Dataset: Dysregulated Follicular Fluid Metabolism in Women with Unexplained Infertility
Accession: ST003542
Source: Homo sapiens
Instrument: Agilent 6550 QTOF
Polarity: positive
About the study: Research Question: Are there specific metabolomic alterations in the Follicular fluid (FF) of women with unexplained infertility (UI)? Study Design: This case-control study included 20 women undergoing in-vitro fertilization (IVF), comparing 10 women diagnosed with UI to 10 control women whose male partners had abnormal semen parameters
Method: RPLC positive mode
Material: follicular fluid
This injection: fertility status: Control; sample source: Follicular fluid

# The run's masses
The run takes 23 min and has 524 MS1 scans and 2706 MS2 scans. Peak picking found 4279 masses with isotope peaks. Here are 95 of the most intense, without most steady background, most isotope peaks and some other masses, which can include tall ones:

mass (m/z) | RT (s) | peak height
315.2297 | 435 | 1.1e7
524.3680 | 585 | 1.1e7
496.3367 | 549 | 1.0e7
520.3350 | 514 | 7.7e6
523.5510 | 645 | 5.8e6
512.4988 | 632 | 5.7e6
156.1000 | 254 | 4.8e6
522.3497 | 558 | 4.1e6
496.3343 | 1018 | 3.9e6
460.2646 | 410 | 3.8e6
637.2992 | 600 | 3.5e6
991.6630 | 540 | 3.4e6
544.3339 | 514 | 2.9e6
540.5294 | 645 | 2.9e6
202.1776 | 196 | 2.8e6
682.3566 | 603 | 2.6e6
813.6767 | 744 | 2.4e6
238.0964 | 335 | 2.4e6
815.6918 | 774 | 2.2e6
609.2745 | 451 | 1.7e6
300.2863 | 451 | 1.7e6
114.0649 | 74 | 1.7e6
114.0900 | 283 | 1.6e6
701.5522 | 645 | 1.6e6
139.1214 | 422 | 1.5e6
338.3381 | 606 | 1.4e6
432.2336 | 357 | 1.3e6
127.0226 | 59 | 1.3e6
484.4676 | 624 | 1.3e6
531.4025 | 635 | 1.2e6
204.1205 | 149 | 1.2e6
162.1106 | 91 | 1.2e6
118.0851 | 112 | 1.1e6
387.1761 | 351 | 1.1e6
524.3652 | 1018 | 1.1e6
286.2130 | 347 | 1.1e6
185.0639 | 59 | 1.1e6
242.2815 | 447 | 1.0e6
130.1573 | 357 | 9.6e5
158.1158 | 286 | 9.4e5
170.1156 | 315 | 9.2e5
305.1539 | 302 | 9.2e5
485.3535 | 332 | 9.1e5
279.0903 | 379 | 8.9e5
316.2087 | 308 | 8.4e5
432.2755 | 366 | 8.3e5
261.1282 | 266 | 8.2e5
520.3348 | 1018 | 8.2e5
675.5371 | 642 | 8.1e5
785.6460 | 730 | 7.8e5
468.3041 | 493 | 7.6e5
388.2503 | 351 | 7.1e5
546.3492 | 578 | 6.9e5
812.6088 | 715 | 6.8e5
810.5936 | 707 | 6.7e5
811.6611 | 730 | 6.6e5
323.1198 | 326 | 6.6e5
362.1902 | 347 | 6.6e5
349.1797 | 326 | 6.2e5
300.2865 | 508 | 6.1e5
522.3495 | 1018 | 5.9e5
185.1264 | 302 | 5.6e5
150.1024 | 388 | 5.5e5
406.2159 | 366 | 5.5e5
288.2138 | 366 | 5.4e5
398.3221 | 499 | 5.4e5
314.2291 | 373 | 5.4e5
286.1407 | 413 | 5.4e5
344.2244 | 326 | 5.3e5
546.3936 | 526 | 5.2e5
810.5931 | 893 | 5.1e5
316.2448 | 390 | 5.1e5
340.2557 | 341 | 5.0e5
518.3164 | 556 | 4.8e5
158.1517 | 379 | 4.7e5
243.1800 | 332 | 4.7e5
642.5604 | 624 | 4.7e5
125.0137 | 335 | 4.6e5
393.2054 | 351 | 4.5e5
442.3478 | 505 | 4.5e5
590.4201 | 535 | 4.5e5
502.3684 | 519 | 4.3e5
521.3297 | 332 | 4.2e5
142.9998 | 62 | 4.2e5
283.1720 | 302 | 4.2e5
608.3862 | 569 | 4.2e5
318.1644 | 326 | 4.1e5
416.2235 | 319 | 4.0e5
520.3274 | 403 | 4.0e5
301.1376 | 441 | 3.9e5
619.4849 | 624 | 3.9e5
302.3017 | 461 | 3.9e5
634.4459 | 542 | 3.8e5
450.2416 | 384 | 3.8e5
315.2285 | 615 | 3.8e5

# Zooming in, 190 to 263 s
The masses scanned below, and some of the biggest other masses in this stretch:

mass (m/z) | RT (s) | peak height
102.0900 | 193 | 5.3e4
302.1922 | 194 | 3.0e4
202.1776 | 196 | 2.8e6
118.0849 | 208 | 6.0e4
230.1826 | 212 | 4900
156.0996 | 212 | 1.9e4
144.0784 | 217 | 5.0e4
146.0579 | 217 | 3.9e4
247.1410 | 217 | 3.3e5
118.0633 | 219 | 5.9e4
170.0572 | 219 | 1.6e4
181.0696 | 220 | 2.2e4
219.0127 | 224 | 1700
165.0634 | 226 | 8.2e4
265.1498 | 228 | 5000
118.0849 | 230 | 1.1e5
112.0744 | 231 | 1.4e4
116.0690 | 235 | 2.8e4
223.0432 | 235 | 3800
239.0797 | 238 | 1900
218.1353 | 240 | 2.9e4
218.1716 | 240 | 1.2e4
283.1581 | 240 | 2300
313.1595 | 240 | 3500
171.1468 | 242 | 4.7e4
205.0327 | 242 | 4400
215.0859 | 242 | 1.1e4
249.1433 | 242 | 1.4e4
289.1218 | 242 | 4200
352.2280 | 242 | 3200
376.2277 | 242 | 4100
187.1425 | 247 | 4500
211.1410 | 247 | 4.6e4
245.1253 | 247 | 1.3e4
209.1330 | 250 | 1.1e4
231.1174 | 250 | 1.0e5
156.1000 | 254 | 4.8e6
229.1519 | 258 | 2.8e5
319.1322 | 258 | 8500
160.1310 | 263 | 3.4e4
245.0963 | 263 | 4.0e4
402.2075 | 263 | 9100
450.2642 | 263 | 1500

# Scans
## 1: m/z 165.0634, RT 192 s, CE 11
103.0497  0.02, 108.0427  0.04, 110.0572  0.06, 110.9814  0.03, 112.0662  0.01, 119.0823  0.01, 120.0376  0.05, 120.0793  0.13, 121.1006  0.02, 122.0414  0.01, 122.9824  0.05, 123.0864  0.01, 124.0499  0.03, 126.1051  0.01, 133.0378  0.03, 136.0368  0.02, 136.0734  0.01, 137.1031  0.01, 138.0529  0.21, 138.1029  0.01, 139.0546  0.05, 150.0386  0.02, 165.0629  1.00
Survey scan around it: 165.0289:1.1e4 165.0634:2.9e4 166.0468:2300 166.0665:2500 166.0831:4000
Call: Precursor loses HCN to 138.0529, CH4O to 133.0378.

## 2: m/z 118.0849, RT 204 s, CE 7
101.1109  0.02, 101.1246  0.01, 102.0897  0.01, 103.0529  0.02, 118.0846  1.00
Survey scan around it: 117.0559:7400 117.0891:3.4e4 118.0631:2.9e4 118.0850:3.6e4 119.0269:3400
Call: Ion formula probably C5H12NO2+.

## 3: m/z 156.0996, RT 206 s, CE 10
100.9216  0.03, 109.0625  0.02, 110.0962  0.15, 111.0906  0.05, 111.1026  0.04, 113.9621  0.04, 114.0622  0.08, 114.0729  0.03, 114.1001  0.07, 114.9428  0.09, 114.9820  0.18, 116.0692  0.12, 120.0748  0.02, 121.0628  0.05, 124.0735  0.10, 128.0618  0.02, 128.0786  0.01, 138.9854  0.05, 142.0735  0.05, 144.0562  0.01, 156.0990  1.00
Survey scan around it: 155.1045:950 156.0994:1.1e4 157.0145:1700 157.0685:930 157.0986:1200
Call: Precursor loses CH4O to 124.0735, H2O + NH3 to 121.0628. Small ions: 116.0692 C5H10NO2+, 111.0906 C6H11N2+.

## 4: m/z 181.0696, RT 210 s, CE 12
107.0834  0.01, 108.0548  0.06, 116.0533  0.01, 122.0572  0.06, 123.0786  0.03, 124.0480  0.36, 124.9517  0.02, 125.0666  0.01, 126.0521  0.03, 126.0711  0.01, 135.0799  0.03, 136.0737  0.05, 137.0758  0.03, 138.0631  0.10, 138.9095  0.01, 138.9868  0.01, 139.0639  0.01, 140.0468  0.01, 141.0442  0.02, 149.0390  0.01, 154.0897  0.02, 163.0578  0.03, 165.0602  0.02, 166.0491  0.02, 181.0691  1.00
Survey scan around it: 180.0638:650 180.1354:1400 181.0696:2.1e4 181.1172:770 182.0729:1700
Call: Ion formula probably C7H9N4O2+. A better scan would help confirm this.

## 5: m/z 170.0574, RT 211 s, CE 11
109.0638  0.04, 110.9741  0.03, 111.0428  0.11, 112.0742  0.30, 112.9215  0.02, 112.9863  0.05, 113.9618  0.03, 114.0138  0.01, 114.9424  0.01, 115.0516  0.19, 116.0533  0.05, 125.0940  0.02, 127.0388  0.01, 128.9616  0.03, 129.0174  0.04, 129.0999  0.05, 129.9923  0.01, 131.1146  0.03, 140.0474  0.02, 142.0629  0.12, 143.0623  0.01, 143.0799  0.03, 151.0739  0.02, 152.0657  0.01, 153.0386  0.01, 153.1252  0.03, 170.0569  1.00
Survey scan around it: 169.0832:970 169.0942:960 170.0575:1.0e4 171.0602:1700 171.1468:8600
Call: Precursor loses CO to 142.0629.

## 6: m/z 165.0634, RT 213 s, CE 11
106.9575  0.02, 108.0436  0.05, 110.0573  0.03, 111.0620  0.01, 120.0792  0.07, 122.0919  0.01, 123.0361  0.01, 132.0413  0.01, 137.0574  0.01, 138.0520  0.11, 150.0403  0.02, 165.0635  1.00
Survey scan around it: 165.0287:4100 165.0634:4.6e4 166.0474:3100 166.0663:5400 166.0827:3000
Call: Precursor loses HCN to 138.0520. Small ions: 108.0436 C6H6NO+.

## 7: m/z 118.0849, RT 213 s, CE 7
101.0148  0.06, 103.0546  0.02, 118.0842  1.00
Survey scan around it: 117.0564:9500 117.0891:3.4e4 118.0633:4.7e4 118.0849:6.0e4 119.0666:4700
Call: Composition C5H12NO2+; not identified further. A better scan would help confirm this.

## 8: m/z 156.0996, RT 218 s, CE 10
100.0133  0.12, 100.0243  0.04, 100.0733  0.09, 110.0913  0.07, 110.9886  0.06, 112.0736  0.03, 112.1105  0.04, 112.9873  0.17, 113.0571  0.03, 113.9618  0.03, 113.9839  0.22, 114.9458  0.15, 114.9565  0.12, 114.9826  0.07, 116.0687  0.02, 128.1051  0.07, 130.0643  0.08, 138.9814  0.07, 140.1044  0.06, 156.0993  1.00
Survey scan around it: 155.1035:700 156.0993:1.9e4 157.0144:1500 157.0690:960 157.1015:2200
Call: Precursor loses CO to 128.1051, CO2 to 112.1105. Small ions: 116.0687 C5H10NO2+, 112.1105 C7H14N+.

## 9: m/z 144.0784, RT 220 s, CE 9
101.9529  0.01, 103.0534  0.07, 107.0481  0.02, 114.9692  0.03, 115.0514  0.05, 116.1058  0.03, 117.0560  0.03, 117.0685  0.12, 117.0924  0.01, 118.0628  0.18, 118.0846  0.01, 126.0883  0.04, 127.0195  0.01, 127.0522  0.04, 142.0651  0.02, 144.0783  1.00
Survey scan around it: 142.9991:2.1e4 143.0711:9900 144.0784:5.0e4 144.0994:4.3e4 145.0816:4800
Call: Precursor loses NH3 to 127.0522, HCN to 117.0685. Small ions: 117.0685 C9H9+, 103.0534 C8H7+.

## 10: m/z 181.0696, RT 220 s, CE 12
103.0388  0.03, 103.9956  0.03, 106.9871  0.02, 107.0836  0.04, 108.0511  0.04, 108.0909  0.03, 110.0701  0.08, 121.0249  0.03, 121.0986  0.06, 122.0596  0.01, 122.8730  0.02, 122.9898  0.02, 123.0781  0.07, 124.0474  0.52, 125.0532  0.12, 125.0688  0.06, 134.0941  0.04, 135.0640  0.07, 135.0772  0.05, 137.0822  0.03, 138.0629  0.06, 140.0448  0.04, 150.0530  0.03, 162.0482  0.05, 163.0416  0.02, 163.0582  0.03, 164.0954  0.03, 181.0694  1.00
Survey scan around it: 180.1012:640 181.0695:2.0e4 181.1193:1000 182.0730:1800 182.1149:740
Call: Ion formula probably C7H9N4O2+. A better scan would help confirm this.

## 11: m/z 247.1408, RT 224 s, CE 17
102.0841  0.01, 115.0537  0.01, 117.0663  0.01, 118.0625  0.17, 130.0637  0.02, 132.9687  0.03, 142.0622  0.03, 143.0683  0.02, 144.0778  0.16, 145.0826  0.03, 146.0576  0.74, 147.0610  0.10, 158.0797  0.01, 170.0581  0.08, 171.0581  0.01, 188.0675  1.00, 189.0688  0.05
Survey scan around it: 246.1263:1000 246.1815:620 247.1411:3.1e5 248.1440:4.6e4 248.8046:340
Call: Composition C14H19N2O2+; not identified further. A better scan would help confirm this. Much of the strong signal is not assigned to this ion.

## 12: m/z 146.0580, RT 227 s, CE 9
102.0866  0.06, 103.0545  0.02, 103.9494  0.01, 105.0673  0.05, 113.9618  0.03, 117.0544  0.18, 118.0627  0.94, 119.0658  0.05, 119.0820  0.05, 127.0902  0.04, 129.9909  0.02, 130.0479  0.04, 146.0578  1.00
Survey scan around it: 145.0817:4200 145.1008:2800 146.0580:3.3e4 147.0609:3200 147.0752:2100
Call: Precursor loses CO to 118.0627. Small ions: 117.0544 C5H9O3+.

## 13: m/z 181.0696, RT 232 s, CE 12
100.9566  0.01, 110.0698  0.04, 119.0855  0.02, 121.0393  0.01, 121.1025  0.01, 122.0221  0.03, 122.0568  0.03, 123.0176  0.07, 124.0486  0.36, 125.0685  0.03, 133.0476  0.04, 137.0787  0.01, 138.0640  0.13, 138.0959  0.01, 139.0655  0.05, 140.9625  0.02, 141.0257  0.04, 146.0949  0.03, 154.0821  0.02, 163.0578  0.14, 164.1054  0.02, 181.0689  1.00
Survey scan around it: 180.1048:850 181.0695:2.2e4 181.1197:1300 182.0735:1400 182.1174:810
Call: Precursor loses H2O to 163.0578, HNCO to 138.0640. Small ions: 124.0486 C5H6N3O+, 123.0176 C5H3N2O2+, 110.0698 C5H8N3+.

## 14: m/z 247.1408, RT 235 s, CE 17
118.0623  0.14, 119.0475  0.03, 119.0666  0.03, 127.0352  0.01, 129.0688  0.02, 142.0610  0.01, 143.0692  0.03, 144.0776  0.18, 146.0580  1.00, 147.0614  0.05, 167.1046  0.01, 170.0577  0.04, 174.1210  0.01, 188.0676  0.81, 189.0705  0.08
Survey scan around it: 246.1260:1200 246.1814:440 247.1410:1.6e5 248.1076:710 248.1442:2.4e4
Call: Composition C14H19N2O2+; not identified further. A better scan would help confirm this. Much of the strong signal is not assigned to this ion.

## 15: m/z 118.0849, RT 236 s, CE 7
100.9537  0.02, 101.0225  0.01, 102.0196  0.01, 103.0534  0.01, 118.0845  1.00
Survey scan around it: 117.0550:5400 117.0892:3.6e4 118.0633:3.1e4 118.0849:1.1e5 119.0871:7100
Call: Ion formula probably C5H12NO2+.

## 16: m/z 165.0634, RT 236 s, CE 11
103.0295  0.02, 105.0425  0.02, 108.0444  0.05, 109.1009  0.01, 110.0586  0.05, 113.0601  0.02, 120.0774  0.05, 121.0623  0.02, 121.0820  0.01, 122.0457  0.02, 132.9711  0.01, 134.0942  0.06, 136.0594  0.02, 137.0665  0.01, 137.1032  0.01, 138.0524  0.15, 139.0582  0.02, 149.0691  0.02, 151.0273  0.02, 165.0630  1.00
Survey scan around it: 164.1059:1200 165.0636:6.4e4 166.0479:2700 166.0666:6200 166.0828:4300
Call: Precursor loses HCN to 138.0524, C2H4O2 to 105.0425.

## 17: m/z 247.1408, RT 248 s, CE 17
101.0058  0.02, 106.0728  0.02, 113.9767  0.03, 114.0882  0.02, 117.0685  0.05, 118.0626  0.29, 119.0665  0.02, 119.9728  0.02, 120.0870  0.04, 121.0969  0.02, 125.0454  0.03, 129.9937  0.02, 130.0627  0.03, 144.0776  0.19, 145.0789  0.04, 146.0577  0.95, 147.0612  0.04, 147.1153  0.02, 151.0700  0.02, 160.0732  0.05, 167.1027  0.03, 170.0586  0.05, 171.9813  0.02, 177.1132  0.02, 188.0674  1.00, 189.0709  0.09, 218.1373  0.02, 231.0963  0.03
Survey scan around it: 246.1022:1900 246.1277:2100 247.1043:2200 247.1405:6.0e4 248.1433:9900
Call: Composition C14H19N2O2+; not identified further. A better scan would help confirm this. Much of the strong signal is not assigned to this ion.

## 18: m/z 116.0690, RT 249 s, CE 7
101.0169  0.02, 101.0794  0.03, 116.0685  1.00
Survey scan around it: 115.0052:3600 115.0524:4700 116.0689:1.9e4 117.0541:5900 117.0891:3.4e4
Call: Composition C5H10NO2+; not identified further. May be an in-source fragment.

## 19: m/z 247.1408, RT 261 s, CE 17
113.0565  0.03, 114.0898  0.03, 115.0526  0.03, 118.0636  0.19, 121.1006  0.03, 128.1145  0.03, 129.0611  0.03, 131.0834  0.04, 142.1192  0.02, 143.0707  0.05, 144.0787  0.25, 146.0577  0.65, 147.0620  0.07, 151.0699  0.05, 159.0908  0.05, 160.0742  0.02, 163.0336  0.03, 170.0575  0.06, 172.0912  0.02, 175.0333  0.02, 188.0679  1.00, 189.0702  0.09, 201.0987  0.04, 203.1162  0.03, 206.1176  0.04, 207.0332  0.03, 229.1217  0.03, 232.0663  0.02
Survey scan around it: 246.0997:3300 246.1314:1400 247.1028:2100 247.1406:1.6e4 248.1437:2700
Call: Composition C14H19N2O2+; not identified further. A better scan would help confirm this. Much of the strong signal is not assigned to this ion.

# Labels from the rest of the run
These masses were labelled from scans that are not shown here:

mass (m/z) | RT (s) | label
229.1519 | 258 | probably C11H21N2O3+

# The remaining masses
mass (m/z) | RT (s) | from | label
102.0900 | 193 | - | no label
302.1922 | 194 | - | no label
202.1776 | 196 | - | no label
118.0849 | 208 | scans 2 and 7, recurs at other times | tentatively C5H12NO2+ (perhaps background, or a peak's tail)
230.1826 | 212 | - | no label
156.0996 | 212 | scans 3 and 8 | no label
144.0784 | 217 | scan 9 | no label
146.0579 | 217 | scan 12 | no label
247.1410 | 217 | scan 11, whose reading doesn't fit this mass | no label
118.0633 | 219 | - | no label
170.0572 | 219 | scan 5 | no label
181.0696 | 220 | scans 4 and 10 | tentatively C7H9N4O2+
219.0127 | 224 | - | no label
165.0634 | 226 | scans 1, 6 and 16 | no label
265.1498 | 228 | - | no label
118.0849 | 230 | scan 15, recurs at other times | tentatively C5H12NO2+ (perhaps background, or a peak's tail)
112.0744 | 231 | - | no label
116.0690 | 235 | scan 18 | probably C5H10NO2+
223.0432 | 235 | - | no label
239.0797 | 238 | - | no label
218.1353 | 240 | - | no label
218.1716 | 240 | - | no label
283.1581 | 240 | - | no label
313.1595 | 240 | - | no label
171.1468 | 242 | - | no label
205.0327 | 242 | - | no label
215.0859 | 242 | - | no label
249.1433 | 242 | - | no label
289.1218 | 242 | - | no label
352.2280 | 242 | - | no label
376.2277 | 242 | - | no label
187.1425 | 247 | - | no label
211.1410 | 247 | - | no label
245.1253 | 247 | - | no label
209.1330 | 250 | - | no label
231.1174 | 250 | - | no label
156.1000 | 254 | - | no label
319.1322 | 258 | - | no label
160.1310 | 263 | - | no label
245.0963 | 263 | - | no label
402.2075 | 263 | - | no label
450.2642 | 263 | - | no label